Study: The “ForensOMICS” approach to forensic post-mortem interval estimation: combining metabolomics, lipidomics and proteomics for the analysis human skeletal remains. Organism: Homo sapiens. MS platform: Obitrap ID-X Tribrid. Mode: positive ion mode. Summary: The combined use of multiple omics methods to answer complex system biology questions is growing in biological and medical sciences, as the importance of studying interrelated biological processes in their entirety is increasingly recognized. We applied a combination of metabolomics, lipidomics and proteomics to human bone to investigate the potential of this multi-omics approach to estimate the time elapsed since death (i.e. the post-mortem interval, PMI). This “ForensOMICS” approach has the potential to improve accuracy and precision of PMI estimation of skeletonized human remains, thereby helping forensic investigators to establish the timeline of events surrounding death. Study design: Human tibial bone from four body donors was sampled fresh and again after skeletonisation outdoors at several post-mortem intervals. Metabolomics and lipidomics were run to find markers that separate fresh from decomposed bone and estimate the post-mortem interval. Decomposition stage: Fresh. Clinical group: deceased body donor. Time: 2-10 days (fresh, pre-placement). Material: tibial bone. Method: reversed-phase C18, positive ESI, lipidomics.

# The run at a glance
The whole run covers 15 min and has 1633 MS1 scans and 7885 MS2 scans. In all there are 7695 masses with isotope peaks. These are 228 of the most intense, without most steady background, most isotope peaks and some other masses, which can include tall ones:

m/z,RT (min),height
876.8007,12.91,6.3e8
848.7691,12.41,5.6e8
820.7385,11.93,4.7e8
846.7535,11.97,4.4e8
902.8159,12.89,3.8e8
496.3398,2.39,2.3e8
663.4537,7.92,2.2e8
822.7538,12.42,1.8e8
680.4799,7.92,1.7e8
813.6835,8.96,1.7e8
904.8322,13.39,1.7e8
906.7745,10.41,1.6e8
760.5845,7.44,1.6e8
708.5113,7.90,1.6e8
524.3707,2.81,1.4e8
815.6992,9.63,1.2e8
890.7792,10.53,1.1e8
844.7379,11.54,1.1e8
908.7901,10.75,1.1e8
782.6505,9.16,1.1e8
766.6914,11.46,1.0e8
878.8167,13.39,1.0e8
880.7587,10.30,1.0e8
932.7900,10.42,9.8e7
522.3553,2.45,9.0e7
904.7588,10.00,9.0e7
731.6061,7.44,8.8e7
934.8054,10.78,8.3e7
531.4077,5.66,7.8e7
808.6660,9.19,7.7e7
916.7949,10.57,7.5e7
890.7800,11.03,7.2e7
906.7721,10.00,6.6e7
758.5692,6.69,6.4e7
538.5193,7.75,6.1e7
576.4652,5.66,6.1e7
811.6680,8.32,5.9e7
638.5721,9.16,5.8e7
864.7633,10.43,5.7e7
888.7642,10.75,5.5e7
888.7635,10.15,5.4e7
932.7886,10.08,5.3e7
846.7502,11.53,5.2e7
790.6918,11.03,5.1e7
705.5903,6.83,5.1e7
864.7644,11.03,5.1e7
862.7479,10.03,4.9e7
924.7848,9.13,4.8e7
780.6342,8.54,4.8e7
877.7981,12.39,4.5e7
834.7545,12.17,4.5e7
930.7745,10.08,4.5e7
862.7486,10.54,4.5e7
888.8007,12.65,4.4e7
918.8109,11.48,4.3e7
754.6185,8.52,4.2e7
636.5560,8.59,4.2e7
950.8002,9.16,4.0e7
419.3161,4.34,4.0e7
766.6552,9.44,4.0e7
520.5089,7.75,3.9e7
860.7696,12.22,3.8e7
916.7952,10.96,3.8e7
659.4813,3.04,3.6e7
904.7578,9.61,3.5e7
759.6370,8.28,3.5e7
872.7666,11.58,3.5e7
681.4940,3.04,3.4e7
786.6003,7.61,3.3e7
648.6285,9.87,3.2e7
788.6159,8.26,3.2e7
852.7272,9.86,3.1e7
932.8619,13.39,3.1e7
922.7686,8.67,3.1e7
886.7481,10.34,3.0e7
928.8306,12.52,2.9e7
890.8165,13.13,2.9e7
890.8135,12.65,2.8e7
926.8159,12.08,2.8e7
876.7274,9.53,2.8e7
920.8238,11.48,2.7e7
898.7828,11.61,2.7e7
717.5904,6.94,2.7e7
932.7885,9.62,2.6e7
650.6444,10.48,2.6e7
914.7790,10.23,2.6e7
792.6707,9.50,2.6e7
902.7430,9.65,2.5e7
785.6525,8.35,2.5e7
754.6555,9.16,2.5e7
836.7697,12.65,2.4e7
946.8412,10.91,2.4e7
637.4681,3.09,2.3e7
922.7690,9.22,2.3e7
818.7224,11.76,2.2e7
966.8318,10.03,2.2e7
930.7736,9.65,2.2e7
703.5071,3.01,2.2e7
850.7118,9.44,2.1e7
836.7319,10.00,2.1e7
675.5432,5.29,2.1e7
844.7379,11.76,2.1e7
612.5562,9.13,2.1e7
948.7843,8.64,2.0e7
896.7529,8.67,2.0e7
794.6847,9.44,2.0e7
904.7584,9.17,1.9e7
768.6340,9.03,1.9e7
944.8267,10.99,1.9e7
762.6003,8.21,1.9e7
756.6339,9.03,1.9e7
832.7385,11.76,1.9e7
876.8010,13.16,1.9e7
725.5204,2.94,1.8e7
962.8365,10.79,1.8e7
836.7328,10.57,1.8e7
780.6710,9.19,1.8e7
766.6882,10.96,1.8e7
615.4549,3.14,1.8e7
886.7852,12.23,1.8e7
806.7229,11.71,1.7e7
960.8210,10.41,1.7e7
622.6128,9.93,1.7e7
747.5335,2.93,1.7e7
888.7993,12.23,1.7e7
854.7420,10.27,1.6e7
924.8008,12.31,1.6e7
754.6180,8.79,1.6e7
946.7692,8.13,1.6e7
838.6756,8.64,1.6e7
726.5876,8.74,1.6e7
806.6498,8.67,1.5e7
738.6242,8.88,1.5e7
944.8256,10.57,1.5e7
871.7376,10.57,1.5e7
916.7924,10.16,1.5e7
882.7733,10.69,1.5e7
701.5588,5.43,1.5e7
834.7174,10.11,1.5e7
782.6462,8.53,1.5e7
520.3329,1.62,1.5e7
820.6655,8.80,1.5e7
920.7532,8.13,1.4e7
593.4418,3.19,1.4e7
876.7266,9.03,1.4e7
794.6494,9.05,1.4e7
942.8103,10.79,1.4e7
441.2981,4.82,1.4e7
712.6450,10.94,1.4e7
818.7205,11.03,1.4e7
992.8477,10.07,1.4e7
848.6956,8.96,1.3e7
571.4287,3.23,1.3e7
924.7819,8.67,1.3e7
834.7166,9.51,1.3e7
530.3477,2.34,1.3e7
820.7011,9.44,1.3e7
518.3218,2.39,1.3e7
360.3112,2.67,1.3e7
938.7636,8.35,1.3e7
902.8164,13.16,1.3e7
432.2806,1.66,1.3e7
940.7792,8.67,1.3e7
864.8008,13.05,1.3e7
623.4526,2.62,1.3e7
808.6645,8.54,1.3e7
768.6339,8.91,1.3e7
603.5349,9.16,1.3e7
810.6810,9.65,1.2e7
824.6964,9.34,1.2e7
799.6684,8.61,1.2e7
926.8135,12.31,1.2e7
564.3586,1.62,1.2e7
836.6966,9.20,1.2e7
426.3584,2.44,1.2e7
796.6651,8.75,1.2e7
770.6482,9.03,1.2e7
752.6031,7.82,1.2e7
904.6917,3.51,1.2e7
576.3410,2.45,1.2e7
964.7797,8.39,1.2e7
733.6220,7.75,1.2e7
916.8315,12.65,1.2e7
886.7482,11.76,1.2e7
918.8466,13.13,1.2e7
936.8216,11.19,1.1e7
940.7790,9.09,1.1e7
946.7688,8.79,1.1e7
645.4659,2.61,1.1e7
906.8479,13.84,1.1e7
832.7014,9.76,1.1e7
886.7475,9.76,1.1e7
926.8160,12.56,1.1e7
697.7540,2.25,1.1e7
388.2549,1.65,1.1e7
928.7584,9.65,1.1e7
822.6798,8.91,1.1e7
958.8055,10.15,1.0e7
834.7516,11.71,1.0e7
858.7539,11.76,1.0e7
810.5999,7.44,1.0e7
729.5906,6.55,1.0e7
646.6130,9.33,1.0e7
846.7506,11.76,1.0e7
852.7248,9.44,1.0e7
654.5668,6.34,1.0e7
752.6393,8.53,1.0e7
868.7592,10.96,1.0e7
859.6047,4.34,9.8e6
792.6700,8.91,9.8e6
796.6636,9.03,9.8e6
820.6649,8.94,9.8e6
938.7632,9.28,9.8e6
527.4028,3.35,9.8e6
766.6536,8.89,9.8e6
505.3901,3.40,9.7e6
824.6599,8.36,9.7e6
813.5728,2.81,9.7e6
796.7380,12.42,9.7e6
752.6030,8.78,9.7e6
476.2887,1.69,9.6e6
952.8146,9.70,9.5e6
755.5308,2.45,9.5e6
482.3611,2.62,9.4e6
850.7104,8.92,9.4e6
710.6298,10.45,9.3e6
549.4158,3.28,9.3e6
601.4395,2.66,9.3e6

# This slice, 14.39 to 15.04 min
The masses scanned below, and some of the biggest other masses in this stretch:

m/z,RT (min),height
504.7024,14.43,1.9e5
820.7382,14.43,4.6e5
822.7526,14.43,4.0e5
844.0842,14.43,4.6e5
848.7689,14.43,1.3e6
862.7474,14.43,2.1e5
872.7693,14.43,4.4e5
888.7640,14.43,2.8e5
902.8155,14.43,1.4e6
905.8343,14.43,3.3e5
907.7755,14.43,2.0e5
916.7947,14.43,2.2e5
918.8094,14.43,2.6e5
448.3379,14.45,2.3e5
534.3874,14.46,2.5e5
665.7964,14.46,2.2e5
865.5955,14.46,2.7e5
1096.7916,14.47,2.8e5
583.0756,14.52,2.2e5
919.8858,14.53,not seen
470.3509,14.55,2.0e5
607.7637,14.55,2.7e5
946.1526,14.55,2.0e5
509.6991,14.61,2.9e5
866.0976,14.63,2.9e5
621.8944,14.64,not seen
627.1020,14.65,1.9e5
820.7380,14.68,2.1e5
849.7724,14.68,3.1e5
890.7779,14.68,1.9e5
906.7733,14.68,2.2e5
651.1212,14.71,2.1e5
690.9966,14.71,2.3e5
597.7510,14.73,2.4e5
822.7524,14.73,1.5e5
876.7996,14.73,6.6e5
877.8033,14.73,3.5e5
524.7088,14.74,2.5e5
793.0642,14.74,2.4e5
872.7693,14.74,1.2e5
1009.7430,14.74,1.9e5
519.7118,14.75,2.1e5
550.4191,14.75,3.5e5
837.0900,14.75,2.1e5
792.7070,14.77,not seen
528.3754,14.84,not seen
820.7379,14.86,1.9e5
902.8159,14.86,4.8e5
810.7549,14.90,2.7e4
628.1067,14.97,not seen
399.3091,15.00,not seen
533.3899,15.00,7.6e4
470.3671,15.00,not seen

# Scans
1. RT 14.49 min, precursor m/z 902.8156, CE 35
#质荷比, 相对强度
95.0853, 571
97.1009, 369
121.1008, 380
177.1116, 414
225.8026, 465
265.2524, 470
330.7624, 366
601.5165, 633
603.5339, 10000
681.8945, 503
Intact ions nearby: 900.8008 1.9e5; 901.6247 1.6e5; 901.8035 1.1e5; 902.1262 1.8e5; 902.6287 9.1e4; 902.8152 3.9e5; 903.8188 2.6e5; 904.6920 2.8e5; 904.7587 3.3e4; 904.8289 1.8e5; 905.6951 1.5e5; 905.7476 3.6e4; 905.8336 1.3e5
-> triacylglycerol; TG 54:3; C57H104O6; [M+NH4]+.
Peak formulas, by exact mass:
  95.0853 = C7H11+
  265.2524 = C18H33O+
  601.5165 = C39H69O4+
  603.5339 = C39H71O4+

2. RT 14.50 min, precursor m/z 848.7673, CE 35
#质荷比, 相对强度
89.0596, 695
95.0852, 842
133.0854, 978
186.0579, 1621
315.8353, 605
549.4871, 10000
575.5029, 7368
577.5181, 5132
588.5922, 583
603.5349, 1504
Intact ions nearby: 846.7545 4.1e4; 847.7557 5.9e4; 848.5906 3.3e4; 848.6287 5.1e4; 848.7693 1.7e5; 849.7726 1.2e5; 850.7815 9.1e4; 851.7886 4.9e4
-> Lipid: TG 50:2 (C53H98O6, [M+NH4]+).
Peak formulas, by exact mass:
  95.0852 = C7H11+
  549.4871 = C35H65O4+
  575.5029 = C37H67O4+
  577.5181 = C37H69O4+
  603.5349 = C39H71O4+

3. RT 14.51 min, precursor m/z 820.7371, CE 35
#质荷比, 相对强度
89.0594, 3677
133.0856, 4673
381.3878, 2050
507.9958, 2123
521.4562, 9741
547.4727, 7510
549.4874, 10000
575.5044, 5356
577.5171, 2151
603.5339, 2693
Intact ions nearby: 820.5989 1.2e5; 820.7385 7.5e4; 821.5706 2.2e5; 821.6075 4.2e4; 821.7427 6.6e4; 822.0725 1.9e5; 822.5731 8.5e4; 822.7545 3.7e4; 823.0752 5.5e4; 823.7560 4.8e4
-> Likely formula C51H94O6 ([M+NH4]+, ion C51H98NO6+). Class: Glycerolipids.
Peak formulas, by exact mass:
  521.4562 = C33H61O4+
  547.4727 = C35H63O4+
  549.4874 = C35H65O4+
  575.5044 = C37H67O4+
  577.5171 = C37H69O4+
  603.5339 = C39H71O4+

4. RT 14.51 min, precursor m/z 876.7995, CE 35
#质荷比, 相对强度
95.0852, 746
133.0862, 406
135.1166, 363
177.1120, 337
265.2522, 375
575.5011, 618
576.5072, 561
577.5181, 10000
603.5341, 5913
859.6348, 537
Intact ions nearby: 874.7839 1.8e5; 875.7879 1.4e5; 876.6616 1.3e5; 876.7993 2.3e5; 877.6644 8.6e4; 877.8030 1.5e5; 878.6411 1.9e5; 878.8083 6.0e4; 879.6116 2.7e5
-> [M+NH4]+ of TG 52:2, C55H102O6 (rule-based lipid annotation).
Peak formulas, by exact mass:
  95.0852 = C7H11+
  575.5011 = C37H67O4+
  577.5181 = C37H69O4+
  603.5341 = C39H71O4+

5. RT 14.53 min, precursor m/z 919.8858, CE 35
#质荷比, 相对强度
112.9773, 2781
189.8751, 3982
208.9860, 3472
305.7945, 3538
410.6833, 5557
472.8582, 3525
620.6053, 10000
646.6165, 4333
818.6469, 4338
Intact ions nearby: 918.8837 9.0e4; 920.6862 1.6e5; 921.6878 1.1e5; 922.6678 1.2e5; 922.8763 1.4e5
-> Ion formula probably C59H116NO5+. What was isolated is the M+1 isotope of that ion.

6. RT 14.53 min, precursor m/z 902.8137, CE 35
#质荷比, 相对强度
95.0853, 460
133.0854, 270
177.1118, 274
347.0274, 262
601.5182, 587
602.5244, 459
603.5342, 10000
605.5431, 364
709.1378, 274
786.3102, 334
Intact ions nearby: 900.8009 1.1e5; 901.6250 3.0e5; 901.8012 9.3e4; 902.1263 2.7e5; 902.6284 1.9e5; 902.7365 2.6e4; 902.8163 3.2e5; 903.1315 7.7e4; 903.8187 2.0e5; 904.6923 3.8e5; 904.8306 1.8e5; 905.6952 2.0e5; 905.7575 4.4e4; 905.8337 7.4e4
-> Level 3: TG 54:3 | C57H104O6 | [M+NH4]+.
Peak formulas, by exact mass:
  95.0853 = C7H11+
  601.5182 = C39H69O4+
  603.5342 = C39H71O4+

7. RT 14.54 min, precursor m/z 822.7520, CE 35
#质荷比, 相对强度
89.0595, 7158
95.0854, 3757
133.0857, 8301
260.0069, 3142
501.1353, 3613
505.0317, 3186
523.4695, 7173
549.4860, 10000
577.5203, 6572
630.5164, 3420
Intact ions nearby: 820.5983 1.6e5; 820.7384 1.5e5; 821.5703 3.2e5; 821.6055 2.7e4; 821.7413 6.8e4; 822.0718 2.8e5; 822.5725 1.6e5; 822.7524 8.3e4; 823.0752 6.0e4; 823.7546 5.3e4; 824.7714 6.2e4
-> Ion formula C51H100NO6+; adduct and structure open. Class: Glycerolipids.
Peak formulas, by exact mass:
  95.0854 = C7H11+
  523.4695 = C33H63O4+
  549.4860 = C35H65O4+

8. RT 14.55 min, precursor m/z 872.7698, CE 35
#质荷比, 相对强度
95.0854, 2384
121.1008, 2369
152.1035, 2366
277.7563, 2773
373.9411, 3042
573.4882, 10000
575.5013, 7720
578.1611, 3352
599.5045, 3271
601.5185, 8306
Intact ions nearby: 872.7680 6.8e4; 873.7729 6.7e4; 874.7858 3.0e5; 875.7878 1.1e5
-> Ion formula probably C55H102NO6+.
Peak formulas, by exact mass:
  95.0854 = C7H11+
  121.1008 = C9H13+
  573.4882 = C37H65O4+
  575.5013 = C37H67O4+
  599.5045 = C39H67O4+
  601.5185 = C39H69O4+

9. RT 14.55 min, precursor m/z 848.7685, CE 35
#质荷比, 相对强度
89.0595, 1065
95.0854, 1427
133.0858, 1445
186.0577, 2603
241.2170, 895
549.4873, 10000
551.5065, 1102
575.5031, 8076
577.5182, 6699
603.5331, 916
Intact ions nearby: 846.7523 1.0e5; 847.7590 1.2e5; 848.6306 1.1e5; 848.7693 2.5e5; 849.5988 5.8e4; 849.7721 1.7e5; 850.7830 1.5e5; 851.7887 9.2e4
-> Lipid: TG 50:2 (C53H98O6, [M+NH4]+).
Peak formulas, by exact mass:
  95.0854 = C7H11+
  549.4873 = C35H65O4+
  575.5031 = C37H67O4+
  577.5182 = C37H69O4+
  603.5331 = C39H71O4+

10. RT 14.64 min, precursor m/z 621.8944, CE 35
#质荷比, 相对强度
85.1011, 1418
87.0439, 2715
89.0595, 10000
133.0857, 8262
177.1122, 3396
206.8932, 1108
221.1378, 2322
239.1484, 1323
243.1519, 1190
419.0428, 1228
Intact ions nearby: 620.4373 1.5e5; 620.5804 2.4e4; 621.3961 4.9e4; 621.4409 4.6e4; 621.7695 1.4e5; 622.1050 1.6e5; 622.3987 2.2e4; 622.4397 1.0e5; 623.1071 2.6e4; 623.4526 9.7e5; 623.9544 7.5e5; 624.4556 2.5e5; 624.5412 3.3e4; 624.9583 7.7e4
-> Fragments with one fitting formula: 133.0857 C6H13O3+, 89.0595 C4H9O2+, 87.0439 C4H7O2+, 85.1011 C6H13+. Possible markers: 133.0857 (polyethylene glycol unit), 89.0595 (polyethylene glycol unit).

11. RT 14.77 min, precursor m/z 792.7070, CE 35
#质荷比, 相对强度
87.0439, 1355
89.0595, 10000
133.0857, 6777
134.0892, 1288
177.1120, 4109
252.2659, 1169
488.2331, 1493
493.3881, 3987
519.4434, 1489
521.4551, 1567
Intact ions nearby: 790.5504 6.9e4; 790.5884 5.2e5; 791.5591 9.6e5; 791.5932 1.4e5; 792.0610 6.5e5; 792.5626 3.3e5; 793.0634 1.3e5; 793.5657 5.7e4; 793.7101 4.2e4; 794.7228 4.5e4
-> Ion formula probably C49H94NO6+.
Peak formulas, by exact mass:
  87.0439 = C4H7O2+
  493.3881 = C30H53O5+
  521.4551 = C33H61O4+

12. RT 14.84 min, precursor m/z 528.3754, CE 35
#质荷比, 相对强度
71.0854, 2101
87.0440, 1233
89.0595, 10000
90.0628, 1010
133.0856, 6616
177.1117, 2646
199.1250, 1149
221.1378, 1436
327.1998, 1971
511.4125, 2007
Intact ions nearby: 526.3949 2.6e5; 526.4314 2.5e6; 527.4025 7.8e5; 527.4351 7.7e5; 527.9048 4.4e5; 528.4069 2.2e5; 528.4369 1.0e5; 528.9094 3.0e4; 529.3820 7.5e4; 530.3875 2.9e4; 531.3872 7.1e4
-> Formula candidates: C25H54NO10+, score 0.10. Fragments with one fitting formula: 133.0856 C6H13O3+, 89.0595 C4H9O2+, 87.0440 C4H7O2+, 71.0854 C5H11+. Possible markers: 133.0856 (polyethylene glycol unit), 89.0595 (polyethylene glycol unit).

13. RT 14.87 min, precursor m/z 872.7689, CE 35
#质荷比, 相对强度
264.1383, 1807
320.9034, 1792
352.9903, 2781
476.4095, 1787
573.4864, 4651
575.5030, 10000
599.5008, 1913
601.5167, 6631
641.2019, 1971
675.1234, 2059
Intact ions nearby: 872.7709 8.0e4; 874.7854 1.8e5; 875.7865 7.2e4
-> triacylglycerol; TG 52:4; C55H98O6; [M+NH4]+.
Peak formulas, by exact mass:
  264.1383 = C18H18NO+
  476.4095 = C30H54NO3+
  573.4864 = C37H65O4+
  575.5030 = C37H67O4+
  599.5008 = C39H67O4+
  601.5167 = C39H69O4+

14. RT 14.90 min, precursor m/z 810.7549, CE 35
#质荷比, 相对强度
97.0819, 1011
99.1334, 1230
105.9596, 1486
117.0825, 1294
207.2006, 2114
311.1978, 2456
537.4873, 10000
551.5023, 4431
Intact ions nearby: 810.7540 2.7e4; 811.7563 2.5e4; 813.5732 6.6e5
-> [M+NH4]+ of TG 47:0, C50H96O6 (rule-based lipid annotation). Sum composition; the individual chains are not resolved.
Peak formulas, by exact mass:
  537.4873 = C34H65O4+
  551.5023 = C35H67O4+

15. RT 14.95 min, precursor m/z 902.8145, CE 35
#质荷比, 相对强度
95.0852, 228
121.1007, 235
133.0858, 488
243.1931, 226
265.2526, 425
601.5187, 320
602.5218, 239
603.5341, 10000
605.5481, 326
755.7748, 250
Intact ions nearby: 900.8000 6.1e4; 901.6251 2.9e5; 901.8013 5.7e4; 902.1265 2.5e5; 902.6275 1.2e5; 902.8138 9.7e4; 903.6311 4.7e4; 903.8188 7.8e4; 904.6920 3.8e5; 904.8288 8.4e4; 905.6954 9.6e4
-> Ion formula probably C57H108NO6+.
Peak formulas, by exact mass:
  265.2526 = C18H33O+
  603.5341 = C39H71O4+

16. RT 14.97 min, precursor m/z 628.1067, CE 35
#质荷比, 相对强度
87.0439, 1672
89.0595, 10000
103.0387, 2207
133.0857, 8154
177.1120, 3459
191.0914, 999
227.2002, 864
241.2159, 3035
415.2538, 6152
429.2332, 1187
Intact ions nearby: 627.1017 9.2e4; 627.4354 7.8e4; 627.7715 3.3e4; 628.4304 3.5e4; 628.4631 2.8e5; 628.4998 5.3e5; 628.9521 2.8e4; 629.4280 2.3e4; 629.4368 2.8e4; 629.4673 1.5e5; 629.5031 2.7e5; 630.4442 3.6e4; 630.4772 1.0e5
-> Fragments with one fitting formula: 133.0857 C6H13O3+, 103.0387 C4H7O3+, 89.0595 C4H9O2+, 87.0439 C4H7O2+. Possible markers: 133.0857 (polyethylene glycol unit), 89.0595 (polyethylene glycol unit).

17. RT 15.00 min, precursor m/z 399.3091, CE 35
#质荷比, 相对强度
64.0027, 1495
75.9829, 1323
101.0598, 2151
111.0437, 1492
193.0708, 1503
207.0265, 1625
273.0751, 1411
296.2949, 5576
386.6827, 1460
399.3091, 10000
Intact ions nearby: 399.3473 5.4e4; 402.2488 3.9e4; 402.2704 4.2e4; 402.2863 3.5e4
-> Fragments with one fitting formula: 111.0437 C6H7O2+, 101.0598 C5H9O2+.

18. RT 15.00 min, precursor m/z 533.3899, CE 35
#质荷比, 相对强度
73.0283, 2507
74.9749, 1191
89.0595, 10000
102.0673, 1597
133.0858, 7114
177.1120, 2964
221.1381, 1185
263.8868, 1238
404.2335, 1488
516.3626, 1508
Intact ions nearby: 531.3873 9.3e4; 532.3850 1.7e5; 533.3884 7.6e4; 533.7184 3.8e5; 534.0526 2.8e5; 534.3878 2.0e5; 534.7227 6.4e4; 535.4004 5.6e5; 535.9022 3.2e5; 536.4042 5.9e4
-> Formula candidates: C26H53N4O7+, score 0.53. If right, neutral C26H49N3O7, [M+NH4]+. Under C26H53N4O7+: assigned ions: 516.3626 C26H50N3O7+, 73.0283 C3H5O2+. The spectrum may be mixed.

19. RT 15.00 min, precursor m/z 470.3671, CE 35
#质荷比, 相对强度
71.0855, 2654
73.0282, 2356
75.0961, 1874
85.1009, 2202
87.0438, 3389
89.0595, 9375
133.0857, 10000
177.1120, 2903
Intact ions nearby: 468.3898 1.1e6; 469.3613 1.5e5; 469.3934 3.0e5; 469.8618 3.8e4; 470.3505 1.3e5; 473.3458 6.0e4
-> Ion formula probably C23H52NO8+.
Peak formulas, by exact mass:
  71.0855 = C5H11+
  73.0282 = C3H5O2+
  85.1009 = C6H13+
  87.0438 = C4H7O2+
  89.0595 = C4H9O2+
  133.0857 = C6H13O3+
  177.1120 = C8H17O4+
Possible structures for C23H48O8 [M+NH4]+ (probability):
  CCCCCCCCCOCCOCCOCCOCCOCCOCCOCCO: 30%
  other: 70%

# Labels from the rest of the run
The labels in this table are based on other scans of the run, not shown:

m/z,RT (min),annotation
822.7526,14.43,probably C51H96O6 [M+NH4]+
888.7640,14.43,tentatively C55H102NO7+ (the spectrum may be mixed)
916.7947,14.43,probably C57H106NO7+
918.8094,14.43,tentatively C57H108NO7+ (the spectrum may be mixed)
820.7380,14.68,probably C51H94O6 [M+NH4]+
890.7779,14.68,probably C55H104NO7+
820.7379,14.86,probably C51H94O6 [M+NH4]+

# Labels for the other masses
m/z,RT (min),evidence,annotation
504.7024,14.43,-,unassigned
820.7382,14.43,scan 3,probably C51H94O6 [M+NH4]+
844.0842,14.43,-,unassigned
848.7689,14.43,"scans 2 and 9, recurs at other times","TG 50:2, C53H98O6 [M+NH4]+ (perhaps background, or a peak's tail)"
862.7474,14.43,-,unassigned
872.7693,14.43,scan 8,tentatively C55H102NO6+
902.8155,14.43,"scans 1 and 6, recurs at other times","TG 54:3, C57H104O6 [M+NH4]+ (perhaps background, or a peak's tail)"
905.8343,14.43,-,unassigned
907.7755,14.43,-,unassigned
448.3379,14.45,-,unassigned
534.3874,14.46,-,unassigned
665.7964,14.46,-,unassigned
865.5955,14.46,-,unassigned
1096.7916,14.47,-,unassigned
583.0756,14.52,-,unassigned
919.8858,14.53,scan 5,"perhaps an isotope peak of C59H116NO5+ (not in the survey scan, so doubtful)"
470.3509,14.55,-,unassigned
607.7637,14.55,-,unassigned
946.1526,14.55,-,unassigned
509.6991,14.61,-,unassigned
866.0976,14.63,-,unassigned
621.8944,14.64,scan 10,unassigned
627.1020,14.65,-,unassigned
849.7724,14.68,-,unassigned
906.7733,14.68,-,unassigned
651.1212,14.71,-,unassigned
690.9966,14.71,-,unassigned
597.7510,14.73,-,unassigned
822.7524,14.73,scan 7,C51H100NO6+
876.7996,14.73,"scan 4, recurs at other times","TG 52:2, C55H102O6 [M+NH4]+ (perhaps background, or a peak's tail)"
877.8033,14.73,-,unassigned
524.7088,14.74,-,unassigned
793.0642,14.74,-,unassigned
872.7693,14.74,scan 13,"TG 52:4, C55H98O6 [M+NH4]+"
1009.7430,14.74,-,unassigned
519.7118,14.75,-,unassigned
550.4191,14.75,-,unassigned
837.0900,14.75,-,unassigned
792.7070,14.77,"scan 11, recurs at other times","tentatively C49H94NO6+ (not in the survey scan, so doubtful) (perhaps background, or a peak's tail)"
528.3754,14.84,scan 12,unassigned
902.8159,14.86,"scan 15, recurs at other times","tentatively C57H108NO6+ (perhaps background, or a peak's tail)"
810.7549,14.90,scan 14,"TG 47:0, C50H96O6 [M+NH4]+"
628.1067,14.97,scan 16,unassigned
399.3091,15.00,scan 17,unassigned
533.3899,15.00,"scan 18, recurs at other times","unassigned (perhaps background, or a peak's tail)"
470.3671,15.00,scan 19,"tentatively C23H52NO8+ (not in the survey scan, so doubtful)"